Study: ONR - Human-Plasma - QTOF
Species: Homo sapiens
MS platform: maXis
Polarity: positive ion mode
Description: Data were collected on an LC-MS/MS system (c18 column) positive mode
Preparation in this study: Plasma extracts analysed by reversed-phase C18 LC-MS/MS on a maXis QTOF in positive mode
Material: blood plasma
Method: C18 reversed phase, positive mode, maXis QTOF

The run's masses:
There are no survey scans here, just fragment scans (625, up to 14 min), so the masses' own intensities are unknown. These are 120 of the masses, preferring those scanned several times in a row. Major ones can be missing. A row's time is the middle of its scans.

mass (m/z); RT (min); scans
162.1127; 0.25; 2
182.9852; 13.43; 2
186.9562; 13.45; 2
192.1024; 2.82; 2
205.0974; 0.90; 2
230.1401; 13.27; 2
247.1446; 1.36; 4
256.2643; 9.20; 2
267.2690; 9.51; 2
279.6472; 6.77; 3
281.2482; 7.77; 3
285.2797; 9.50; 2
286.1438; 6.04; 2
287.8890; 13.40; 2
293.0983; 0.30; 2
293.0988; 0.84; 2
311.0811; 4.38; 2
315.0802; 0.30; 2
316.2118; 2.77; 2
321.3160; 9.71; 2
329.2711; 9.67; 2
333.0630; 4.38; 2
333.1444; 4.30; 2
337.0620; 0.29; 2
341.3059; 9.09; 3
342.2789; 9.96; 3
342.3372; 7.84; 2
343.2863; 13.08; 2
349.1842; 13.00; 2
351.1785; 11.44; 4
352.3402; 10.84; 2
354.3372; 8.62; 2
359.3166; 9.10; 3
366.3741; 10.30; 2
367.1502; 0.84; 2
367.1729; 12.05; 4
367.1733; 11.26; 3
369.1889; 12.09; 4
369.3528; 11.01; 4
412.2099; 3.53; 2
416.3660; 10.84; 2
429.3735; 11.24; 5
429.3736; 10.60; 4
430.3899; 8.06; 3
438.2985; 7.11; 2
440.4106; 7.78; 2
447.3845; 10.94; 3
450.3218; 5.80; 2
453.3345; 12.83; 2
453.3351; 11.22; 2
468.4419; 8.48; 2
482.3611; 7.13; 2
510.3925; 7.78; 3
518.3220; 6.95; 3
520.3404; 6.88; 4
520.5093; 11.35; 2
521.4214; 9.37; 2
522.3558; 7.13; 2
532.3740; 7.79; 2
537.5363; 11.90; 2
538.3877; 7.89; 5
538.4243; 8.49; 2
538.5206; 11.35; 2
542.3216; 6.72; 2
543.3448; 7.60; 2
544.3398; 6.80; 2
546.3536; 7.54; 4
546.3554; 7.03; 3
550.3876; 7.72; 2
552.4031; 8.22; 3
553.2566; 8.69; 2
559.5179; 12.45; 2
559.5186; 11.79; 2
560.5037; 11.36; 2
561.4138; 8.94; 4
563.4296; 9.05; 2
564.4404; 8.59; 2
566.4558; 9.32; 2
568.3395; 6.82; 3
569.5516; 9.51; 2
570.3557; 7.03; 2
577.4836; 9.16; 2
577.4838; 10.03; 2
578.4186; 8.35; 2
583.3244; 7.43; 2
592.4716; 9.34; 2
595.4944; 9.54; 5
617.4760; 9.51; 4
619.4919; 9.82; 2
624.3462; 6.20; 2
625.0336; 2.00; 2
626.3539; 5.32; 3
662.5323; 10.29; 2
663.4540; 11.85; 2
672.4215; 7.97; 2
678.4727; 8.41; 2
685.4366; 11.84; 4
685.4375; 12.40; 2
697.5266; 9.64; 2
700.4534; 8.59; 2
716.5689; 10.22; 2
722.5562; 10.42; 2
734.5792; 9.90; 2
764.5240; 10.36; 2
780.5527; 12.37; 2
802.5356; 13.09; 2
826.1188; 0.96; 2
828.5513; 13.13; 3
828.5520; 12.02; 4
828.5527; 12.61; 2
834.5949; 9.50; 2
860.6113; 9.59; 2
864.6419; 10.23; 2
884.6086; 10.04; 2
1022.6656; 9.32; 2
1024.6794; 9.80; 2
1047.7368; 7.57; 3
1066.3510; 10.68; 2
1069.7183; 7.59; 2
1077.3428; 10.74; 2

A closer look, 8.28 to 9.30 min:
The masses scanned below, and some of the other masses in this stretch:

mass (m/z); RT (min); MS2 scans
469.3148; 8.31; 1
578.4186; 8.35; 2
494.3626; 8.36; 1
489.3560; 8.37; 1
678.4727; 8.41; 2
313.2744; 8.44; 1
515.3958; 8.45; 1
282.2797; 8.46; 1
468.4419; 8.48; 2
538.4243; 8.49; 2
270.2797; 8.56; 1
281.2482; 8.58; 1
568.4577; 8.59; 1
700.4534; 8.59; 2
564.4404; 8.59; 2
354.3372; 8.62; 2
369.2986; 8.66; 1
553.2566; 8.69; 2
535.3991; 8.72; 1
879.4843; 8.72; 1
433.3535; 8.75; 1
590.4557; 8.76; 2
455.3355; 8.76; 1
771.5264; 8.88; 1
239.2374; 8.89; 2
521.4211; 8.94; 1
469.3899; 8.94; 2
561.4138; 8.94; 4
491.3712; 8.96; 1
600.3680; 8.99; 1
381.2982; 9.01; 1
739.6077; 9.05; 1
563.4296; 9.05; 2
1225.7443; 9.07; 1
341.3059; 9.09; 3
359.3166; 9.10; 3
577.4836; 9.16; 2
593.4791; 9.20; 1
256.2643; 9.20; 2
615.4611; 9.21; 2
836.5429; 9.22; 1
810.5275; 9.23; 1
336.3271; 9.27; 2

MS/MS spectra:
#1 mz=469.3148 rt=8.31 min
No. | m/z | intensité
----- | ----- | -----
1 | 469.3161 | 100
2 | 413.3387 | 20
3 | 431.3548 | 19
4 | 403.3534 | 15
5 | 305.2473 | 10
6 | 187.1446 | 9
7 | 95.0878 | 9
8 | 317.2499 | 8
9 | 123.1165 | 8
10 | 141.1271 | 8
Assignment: Unknown.

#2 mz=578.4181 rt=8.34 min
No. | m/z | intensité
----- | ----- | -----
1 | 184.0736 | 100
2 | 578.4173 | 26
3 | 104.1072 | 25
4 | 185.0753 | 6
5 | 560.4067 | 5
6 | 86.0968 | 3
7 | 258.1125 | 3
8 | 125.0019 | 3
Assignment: LPC 22:1, C30H60NO7P, [M+H]+; lysophosphatidylcholine by its class-specific fragments.
Peaks:
m/z 104.1072 C5H14NO+
m/z 578.4173 C30H61NO7P+ (precursor)

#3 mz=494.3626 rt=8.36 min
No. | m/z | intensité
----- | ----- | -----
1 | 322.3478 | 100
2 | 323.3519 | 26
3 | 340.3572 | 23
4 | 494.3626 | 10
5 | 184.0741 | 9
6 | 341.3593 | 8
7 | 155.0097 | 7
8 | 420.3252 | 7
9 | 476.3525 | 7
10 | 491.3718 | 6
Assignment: Lipid LPE O-20:1 (C25H52NO6P, [M+H]+); chains and positions are not fixed. Confidence 0.94.
Peaks:
m/z 322.3478 C22H44N+
m/z 420.3252 C22H47NO4P+ loss of C3H6O2
m/z 476.3525 C25H51NO5P+ loss of H2O
m/z 494.3626 C25H53NO6P+ (precursor)

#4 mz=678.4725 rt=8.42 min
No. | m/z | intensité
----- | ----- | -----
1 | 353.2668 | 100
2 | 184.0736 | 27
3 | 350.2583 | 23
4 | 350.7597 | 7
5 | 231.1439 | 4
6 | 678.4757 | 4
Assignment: Ion formula C35H69NO9P+; adduct and structure open.

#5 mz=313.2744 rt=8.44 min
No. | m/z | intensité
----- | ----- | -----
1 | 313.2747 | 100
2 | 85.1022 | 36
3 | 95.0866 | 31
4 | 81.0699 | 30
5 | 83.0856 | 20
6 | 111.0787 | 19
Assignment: Ion formula C19H37O3+; adduct and structure open. Confidence 1.00.
Peaks:
m/z 81.0699 C6H9+
m/z 83.0856 C6H11+
m/z 85.1022 C6H13+
m/z 95.0866 C7H11+
m/z 313.2747 C19H37O3+ (precursor)

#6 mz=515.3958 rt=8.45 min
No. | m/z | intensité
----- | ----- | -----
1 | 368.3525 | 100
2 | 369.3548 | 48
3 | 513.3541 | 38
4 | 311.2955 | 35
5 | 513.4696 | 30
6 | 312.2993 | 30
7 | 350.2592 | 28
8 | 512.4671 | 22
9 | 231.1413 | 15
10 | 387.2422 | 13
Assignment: No confident match or formula.

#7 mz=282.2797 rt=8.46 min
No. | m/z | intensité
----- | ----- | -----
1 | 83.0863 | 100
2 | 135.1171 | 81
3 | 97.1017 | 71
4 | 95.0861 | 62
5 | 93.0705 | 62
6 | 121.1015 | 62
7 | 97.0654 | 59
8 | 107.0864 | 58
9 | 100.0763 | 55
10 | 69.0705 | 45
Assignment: A weak lead: FA 18:1 amide, C18H35NO, [M+H]+. Confidence 0.51.
Peaks:
m/z 69.0705 C5H9+
m/z 83.0863 C6H11+
m/z 93.0705 C7H9+
m/z 95.0861 C7H11+
m/z 97.0654 C6H9O+
m/z 97.1017 C7H13+
m/z 100.0763 C5H10NO+
m/z 107.0864 C8H11+
m/z 121.1015 C9H13+
m/z 135.1171 C10H15+

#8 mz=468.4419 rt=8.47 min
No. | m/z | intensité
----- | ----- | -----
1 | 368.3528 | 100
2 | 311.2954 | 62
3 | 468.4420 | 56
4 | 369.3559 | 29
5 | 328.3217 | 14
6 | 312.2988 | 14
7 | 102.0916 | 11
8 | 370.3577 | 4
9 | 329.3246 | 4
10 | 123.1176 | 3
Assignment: Tentatively CCCCCCCCCCCCCCCCCC(=O)OCCN1C(C)(C)CC(O)CC1(C)C or a related isomer (C29H57NO3, [M+H]+). Confidence 0.63. Class: Fatty Acyls.
Peaks:
m/z 102.0916 C5H12NO+
m/z 311.2954 C20H39O2+
m/z 328.3217 C20H42NO2+
m/z 368.3528 C23H46NO2+
m/z 468.4420 C29H58NO3+ (precursor)

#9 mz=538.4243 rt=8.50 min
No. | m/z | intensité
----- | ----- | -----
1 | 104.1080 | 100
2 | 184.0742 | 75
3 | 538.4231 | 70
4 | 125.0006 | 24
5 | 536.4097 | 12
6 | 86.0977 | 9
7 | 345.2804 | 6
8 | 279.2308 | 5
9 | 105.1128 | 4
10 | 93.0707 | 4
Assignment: A weak lead: LPC O-20:0, C28H60NO6P, [M+H]+. Confidence 0.66.
Peaks:
m/z 93.0707 C7H9+
m/z 104.1080 C5H14NO+
m/z 125.0006 C2H6O4P+
m/z 538.4231 C28H61NO6P+ (precursor)

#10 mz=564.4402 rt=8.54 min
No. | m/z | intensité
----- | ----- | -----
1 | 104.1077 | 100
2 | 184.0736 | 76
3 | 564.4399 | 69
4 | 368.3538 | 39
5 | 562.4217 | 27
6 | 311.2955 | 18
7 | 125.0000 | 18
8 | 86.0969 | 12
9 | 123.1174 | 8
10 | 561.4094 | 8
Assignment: A weak lead: LPC O-22:1, C30H62NO6P, [M+H]+. Confidence 0.91.
Peaks:
m/z 86.0969 C5H12N+
m/z 104.1077 C5H14NO+
m/z 123.1174 C9H15+
m/z 125.0000 C2H6O4P+
m/z 311.2955 C20H39O2+
m/z 368.3538 C23H46NO2+
m/z 564.4399 C30H63NO6P+ (precursor)

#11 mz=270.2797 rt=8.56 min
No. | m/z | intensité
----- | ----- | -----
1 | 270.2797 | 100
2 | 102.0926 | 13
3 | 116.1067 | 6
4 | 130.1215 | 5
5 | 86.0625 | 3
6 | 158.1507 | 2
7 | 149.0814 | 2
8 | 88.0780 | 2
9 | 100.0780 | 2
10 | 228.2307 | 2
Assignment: Tentative composition C17H36NO+. This spectrum alone may not be enough to confirm it. Confidence 0.70.
Candidates for C17H35NO [M+H]+, with the chance of each:
Heptadecanamide, CCCCCCCCCCCCCCCCC(N)=O, p=0.11
not listed, p=0.89
Peaks:
m/z 102.0926 C5H12NO+
m/z 116.1067 C6H14NO+
m/z 270.2797 C17H36NO+ (precursor)

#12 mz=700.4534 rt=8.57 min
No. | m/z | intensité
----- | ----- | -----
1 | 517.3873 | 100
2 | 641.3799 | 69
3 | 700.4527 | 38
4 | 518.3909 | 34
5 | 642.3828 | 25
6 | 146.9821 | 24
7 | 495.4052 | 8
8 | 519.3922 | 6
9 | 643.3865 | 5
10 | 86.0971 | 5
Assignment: C35H68NNaO9P+; most likely C35H68NO9P as [M+Na]+. No structure assigned. Confidence 0.95. Class: Glycerophospholipids.
Peaks:
m/z 86.0971 C5H12N+
m/z 146.9821 C2H5NaO4P+
m/z 517.3873 C30H54NaO5+
m/z 641.3799 C32H59NaO9P+ loss of C3H9N
m/z 700.4527 C35H68NNaO9P+ (precursor)

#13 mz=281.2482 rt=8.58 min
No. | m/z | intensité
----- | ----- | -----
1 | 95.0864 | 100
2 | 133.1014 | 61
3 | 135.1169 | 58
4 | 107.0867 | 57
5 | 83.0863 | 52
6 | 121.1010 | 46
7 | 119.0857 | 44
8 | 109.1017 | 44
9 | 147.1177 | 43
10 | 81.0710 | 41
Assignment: Ion formula C18H33O2+; adduct and structure open. Confidence 1.00. Class: Fatty Acyls.
Peaks:
m/z 81.0710 C6H9+
m/z 83.0863 C6H11+
m/z 95.0864 C7H11+
m/z 107.0867 C8H11+
m/z 109.1017 C8H13+
m/z 119.0857 C9H11+
m/z 121.1010 C9H13+
m/z 133.1014 C10H13+
m/z 135.1169 C10H15+
m/z 147.1177 C11H15+

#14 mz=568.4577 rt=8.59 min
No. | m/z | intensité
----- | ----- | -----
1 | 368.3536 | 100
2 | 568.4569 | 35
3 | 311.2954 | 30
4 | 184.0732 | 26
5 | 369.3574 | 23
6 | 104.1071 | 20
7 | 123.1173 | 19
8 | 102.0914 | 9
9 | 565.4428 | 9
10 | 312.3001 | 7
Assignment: C33H62NO6+; most likely C33H61NO6 as [M+H]+. No structure assigned. Confidence 0.85.
Candidates for C33H61NO6 [M+H]+, with the chance of each:
CCCCCCCCCCCCCCCCCC(=O)OCCN1C(C)(C)CC(OC(=O)CCC(=O)O)CC1(C)C (in silico), p=0.22
not listed, p=0.78
Peaks:
m/z 102.0914 C5H12NO+
m/z 104.1071 C5H14NO+
m/z 123.1173 C9H15+
m/z 311.2954 C20H39O2+
m/z 368.3536 C23H46NO2+
m/z 568.4569 C33H62NO6+ (precursor)

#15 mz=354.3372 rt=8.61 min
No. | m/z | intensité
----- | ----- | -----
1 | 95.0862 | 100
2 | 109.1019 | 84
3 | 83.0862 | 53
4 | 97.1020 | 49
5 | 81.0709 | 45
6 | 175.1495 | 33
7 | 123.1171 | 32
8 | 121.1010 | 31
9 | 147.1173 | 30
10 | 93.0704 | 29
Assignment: C22H44NO2+; most likely C22H43NO2 as [M+H]+. No structure assigned. Confidence 0.73.
Peaks:
m/z 81.0709 C6H9+
m/z 83.0862 C6H11+
m/z 93.0704 C7H9+
m/z 95.0862 C7H11+
m/z 97.1020 C7H13+
m/z 109.1019 C8H13+
m/z 121.1010 C9H13+
m/z 123.1171 C9H15+
m/z 147.1173 C11H15+
m/z 175.1495 C13H19+

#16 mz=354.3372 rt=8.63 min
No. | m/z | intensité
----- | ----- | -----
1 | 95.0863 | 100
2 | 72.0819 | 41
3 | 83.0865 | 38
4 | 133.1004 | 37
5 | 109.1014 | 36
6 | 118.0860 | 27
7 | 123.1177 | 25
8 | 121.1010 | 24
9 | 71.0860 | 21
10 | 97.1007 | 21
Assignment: Tentative composition C22H44NO2+. Confidence 0.89.
Peaks:
m/z 71.0860 C5H11+
m/z 72.0819 C4H10N+
m/z 83.0865 C6H11+
m/z 95.0863 C7H11+
m/z 97.1007 C7H13+
m/z 109.1014 C8H13+
m/z 118.0860 C5H12NO2+
m/z 121.1010 C9H13+
m/z 123.1177 C9H15+

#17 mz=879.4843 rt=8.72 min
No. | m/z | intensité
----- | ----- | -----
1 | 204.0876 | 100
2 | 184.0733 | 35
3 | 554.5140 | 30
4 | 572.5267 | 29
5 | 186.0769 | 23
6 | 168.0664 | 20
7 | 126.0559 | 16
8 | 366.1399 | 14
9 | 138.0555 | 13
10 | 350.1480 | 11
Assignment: Low-mass fragments fit 168.0664 C8H10NO3+, 138.0555 C7H8NO2+, 126.0559 C6H8NO2+.

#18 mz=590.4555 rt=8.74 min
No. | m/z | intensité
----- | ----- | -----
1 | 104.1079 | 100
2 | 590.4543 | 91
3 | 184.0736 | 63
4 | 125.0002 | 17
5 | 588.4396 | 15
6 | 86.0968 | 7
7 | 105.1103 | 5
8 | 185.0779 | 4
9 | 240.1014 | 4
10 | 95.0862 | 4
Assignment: A weak lead: LPC O-24:2, C32H64NO6P, [M+H]+. Confidence 0.53.
Peaks:
m/z 86.0968 C5H12N+
m/z 104.1079 C5H14NO+
m/z 125.0002 C2H6O4P+
m/z 590.4543 C32H65NO6P+ (precursor)

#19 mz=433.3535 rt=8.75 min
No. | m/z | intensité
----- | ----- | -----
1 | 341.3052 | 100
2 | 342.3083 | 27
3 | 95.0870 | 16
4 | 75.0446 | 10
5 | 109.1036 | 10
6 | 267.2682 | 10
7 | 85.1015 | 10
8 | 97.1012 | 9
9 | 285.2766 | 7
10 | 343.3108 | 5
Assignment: Low-mass fragments fit 97.1012 C7H13+, 85.1015 C6H13+, 75.0446 C3H7O2+. Candidate ion formulas, none certain: C24H49O6+ 0.49; C25H45N4O2+ 0.13.

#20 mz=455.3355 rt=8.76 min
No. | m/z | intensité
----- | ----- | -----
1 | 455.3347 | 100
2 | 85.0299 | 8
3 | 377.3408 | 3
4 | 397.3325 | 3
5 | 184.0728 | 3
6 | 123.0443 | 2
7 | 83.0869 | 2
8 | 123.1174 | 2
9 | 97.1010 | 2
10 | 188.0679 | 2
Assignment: Low-mass fragments fit 123.1174 C9H15+, 123.0443 C7H7O2+, 97.1010 C7H13+.

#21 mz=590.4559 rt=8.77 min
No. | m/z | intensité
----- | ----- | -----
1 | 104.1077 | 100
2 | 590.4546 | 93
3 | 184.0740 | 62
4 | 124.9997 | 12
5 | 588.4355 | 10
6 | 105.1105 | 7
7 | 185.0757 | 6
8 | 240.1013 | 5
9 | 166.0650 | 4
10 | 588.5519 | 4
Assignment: A weak lead: LPC O-24:2, C32H64NO6P, [M+H]+. Confidence 0.53.
Peaks:
m/z 104.1077 C5H14NO+
m/z 124.9997 C2H6O4P+
m/z 240.1013 C8H19NO5P+
m/z 590.4546 C32H65NO6P+ (precursor)

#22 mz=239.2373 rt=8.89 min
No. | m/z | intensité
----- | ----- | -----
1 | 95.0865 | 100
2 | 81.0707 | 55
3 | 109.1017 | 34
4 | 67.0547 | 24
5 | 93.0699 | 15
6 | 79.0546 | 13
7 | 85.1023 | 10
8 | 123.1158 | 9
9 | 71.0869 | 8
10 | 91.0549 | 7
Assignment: Ion formula C16H31O+; adduct and structure open. Confidence 1.00. Class: Fatty Acyls.
Peaks:
m/z 67.0547 C5H7+
m/z 79.0546 C6H7+
m/z 81.0707 C6H9+
m/z 85.1023 C6H13+
m/z 93.0699 C7H9+
m/z 95.0865 C7H11+
m/z 109.1017 C8H13+

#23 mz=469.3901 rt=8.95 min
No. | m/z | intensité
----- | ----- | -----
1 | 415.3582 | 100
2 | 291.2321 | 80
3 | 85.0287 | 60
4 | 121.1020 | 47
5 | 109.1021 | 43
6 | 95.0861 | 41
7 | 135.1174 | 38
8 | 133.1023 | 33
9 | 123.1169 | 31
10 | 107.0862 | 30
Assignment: Tentative composition C28H53O5+. This scan alone may not settle the call. Confidence 0.67.
Peaks:
m/z 85.0287 C4H5O2+
m/z 95.0861 C7H11+
m/z 107.0862 C8H11+
m/z 109.1021 C8H13+
m/z 121.1020 C9H13+
m/z 123.1169 C9H15+
m/z 133.1023 C10H13+
m/z 135.1174 C10H15+
m/z 415.3582 C28H47O2+ loss of 3 H2O

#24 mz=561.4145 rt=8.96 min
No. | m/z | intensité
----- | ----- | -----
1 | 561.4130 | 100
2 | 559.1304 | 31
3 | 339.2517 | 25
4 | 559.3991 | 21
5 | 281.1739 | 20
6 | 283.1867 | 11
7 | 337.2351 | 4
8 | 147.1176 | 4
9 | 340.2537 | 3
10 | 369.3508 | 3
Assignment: Low-mass fragments fit 147.1176 C11H15+.

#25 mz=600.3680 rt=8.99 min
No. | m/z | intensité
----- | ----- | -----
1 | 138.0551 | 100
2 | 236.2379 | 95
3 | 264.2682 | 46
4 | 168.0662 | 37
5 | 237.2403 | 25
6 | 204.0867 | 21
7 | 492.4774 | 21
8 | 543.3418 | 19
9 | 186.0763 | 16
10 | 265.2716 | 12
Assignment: Low-mass fragments fit 168.0662 C8H10NO3+, 138.0551 C7H8NO2+.

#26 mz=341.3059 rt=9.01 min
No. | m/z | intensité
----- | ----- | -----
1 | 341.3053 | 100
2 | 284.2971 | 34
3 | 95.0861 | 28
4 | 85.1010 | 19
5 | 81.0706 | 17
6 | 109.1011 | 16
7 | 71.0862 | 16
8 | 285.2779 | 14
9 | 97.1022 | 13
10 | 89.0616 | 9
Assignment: Tentative composition C21H41O3+. Confidence 0.84.
Peaks:
m/z 71.0862 C5H11+
m/z 81.0706 C6H9+
m/z 85.1010 C6H13+
m/z 95.0861 C7H11+
m/z 97.1022 C7H13+
m/z 109.1011 C8H13+
m/z 341.3053 C21H41O3+ (precursor)

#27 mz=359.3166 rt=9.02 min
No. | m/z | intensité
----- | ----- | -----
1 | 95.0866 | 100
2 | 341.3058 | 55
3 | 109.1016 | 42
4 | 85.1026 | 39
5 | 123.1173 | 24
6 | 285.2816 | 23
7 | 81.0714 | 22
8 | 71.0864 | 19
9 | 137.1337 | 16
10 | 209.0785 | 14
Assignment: Tentative composition C21H43O4+. Another ion of the same compound would help confirm this. Confidence 0.70.
Peaks:
m/z 71.0864 C5H11+
m/z 95.0866 C7H11+
m/z 109.1016 C8H13+
m/z 123.1173 C9H15+
m/z 137.1337 C10H17+
m/z 341.3058 C21H41O3+ loss of H2O

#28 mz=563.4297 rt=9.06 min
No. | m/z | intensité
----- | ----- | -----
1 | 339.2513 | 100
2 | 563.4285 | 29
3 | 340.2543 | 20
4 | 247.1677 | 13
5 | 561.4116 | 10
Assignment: Tentative composition C32H60NaO6+. Confidence 0.59.
Peaks:
m/z 247.1677 C14H24NaO2+
m/z 339.2513 C18H36NaO4+
m/z 563.4285 C32H60NaO6+ (precursor)

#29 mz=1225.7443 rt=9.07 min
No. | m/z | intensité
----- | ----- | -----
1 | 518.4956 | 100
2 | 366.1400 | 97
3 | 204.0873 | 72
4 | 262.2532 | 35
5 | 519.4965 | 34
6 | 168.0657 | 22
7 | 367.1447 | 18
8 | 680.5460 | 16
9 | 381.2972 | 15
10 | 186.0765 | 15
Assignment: Not annotated.

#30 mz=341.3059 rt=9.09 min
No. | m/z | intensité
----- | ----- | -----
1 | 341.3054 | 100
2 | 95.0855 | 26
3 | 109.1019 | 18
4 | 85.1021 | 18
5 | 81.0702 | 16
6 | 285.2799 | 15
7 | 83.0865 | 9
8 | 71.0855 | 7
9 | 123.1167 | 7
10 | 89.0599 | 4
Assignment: Likely the lipid MG 18:0 (C21H42O4, [M+H-H2O]+). Confidence 0.70.
Peaks:
m/z 71.0855 C5H11+
m/z 81.0702 C6H9+
m/z 83.0865 C6H11+
m/z 85.1021 C6H13+
m/z 95.0855 C7H11+
m/z 109.1019 C8H13+
m/z 123.1167 C9H15+
m/z 285.2799 C18H37O2+ loss of C3H4O
m/z 341.3054 C21H41O3+ (precursor)

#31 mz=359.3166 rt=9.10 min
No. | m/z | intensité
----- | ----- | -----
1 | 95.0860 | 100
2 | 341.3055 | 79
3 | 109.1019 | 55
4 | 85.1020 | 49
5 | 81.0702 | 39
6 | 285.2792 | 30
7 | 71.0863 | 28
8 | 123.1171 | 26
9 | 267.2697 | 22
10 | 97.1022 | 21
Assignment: Comes out with scan 30, and together they fit one molecule, C21H42O4, as [M+H-H2O]+ there and [M+H]+ here. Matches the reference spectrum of MG 18:0: C21H42O4, ion [M+H]+.
Peaks:
m/z 71.0863 C5H11+
m/z 81.0702 C6H9+
m/z 85.1020 C6H13+
m/z 95.0860 C7H11+
m/z 97.1022 C7H13+
m/z 109.1019 C8H13+
m/z 123.1171 C9H15+
m/z 267.2697 C18H35O+ loss of C3H8O3
m/z 285.2792 C18H37O2+ loss of C3H6O2
m/z 341.3055 C21H41O3+ loss of H2O

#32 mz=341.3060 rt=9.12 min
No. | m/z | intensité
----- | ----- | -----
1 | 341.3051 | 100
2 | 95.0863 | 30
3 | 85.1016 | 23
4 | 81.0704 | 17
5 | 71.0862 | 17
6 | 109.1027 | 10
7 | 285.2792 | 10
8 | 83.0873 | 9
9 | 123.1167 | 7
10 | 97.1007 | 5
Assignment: Likely the lipid MG 18:0 (C21H42O4, [M+H-H2O]+). Confidence 0.71.
Peaks:
m/z 71.0862 C5H11+
m/z 81.0704 C6H9+
m/z 85.1016 C6H13+
m/z 95.0863 C7H11+
m/z 97.1007 C7H13+
m/z 123.1167 C9H15+
m/z 285.2792 C18H37O2+ loss of C3H4O
m/z 341.3051 C21H41O3+ (precursor)

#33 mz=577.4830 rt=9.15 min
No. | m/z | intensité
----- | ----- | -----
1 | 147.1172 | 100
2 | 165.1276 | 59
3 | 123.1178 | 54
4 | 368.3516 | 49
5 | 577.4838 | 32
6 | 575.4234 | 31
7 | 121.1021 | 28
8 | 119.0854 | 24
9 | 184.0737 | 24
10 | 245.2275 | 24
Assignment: Tentative composition C36H65O5+. This scan alone may not settle the call. Confidence 0.77.
Peaks:
m/z 119.0854 C9H11+
m/z 121.1021 C9H13+
m/z 123.1178 C9H15+
m/z 147.1172 C11H15+
m/z 165.1276 C11H17O+
m/z 245.2275 C18H29+
m/z 577.4838 C36H65O5+ (precursor)

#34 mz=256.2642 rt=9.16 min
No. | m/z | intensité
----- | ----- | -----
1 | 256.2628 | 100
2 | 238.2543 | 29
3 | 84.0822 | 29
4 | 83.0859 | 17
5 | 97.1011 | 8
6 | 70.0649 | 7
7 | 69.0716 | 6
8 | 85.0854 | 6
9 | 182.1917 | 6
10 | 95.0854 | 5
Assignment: Losses from the precursor: H2O to 238.2543. Low-mass fragments fit 97.1011 C7H13+, 83.0859 C6H11+, 70.0649 C4H8N+. Possible markers: 70.0649 (proline immonium).

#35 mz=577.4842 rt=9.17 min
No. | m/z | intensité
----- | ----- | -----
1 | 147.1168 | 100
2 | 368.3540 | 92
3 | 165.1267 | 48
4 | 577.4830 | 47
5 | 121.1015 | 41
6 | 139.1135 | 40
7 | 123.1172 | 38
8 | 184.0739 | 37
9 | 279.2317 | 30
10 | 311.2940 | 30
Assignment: Low-mass fragments fit 147.1168 C11H15+, 123.1172 C9H15+, 121.1015 C9H13+.

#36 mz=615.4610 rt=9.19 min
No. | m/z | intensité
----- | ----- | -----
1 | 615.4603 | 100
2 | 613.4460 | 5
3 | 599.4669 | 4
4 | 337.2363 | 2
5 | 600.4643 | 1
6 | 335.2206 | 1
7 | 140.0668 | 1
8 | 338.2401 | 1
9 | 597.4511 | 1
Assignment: C36H64NaO6+; most likely C36H64O6 as [M+Na]+. No structure assigned.

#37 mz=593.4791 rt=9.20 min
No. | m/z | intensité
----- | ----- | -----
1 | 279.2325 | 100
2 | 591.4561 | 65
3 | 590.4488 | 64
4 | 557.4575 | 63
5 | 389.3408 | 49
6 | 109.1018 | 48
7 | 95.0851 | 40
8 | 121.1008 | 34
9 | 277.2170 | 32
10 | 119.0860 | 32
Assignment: Appears at about the same time as scan 36, and the two masses fit one molecule, C36H64O6, as [M+Na]+ there and [M+H]+ here. That would make the ion C36H65O6+.
Peaks:
m/z 95.0851 C7H11+
m/z 109.1018 C8H13+
m/z 119.0860 C9H11+
m/z 121.1008 C9H13+
m/z 277.2170 C18H29O2+
m/z 279.2325 C18H31O2+
m/z 557.4575 C36H61O4+ loss of 2 H2O

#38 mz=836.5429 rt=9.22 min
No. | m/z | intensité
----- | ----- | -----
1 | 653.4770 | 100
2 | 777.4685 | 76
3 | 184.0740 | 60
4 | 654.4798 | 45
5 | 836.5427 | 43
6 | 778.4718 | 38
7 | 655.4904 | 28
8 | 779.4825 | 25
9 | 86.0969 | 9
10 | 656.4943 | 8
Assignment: C44H80NNaO10P+; most likely C44H80NO10P as [M+Na]+. No structure assigned. Confidence 0.89. Class: Glycerophospholipids.
Peaks:
m/z 86.0969 C5H12N+
m/z 777.4685 C41H71NaO10P+ loss of C3H9N
m/z 836.5427 C44H80NNaO10P+ (precursor)

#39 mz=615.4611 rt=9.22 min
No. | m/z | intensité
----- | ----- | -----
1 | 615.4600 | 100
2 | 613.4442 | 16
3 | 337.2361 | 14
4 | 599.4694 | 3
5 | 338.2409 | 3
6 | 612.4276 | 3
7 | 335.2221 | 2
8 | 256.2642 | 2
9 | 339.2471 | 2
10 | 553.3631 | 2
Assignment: Ion formula C36H64NaO6+; adduct and structure open. This scan alone may not settle the call.

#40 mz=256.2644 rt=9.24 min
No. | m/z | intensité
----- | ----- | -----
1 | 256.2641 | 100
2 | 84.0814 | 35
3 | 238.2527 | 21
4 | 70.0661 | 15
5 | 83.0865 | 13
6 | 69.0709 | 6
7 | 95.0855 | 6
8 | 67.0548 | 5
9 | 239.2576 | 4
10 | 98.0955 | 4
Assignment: C16H34NO+; most likely C16H33NO as [M+H]+. No structure assigned. Confidence 0.97.
Peaks:
m/z 67.0548 C5H7+
m/z 69.0709 C5H9+
m/z 70.0661 C4H8N+
m/z 83.0865 C6H11+
m/z 84.0814 C5H10N+
m/z 95.0855 C7H11+
m/z 256.2641 C16H34NO+ (precursor)

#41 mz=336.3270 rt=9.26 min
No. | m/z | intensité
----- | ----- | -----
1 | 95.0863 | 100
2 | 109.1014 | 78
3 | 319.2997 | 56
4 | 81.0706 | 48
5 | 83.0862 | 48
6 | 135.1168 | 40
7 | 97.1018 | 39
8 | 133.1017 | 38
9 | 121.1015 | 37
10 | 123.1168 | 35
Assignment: C22H42NO+; most likely C22H41NO as [M+H]+. No structure assigned. Confidence 0.95.
Peaks:
m/z 81.0706 C6H9+
m/z 83.0862 C6H11+
m/z 95.0863 C7H11+
m/z 97.1018 C7H13+
m/z 109.1014 C8H13+
m/z 121.1015 C9H13+
m/z 123.1168 C9H15+
m/z 133.1017 C10H13+
m/z 135.1168 C10H15+
m/z 319.2997 C22H39O+ loss of NH3

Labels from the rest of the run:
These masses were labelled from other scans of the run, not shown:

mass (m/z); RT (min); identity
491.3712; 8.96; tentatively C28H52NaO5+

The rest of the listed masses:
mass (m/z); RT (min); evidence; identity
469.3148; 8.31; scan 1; no label
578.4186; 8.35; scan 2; LPC 22:1, C30H60NO7P [M+H]+
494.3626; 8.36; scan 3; LPE O-20:1, C25H52NO6P [M+H]+
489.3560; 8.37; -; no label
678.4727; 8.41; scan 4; probably C35H69NO9P+
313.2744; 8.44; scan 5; C19H37O3+
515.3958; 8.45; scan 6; no label
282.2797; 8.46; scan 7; tentatively FA 18:1 amide, C18H35NO [M+H]+, usually a lab contaminant
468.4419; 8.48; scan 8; tentatively CCCCCCCCCCCCCCCCCC(=O)OCCN1C(C)(C)CC(O)CC1(C)C or an isomer, C29H57NO3 [M+H]+, usually a lab contaminant
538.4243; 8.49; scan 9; tentatively LPC O-20:0, C28H60NO6P [M+H]+
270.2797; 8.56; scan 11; tentatively C17H36NO+
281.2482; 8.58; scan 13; C18H33O2+
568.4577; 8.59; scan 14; probably C33H61NO6 [M+H]+
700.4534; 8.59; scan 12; probably C35H68NO9P [M+Na]+
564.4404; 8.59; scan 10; tentatively LPC O-22:1, C30H62NO6P [M+H]+
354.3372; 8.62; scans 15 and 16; probably C22H43NO2 [M+H]+
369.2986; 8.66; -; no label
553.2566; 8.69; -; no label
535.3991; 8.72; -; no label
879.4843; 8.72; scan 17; no label
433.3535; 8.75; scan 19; no label
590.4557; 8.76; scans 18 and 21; tentatively LPC O-24:2, C32H64NO6P [M+H]+
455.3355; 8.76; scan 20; no label
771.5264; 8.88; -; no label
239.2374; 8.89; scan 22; C16H31O+
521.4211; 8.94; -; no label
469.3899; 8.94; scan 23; tentatively C28H53O5+
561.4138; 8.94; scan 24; no label
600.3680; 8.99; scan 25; no label
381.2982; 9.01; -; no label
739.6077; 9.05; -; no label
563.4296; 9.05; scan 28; tentatively C32H60NaO6+
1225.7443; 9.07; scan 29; no label
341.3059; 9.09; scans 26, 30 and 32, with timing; probably [M+H-H2O]+ of the molecule that gives 359.3166 (putatively MG 18:0)
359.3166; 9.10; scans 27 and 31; putatively MG 18:0, C21H42O4 [M+H]+
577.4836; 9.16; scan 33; tentatively C36H65O5+
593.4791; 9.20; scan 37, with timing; probably [M+H]+ of the molecule that gives 615.4611 (C36H64O6)
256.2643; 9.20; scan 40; probably C16H33NO [M+H]+
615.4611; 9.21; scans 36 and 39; probably C36H64O6 [M+Na]+
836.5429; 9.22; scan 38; probably C44H80NO10P [M+Na]+
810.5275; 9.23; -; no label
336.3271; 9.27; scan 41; probably C22H41NO [M+H]+

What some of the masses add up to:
- At 9.10 min, 2 masses probably come from one molecule, putatively MG 18:0 (C21H42O4): 359.3166 [M+H]+ and 341.3059 [M+H-H2O]+.
- At 9.21 min, 2 masses probably come from one molecule, C36H64O6: 615.4611 [M+Na]+ and 593.4791 [M+H]+.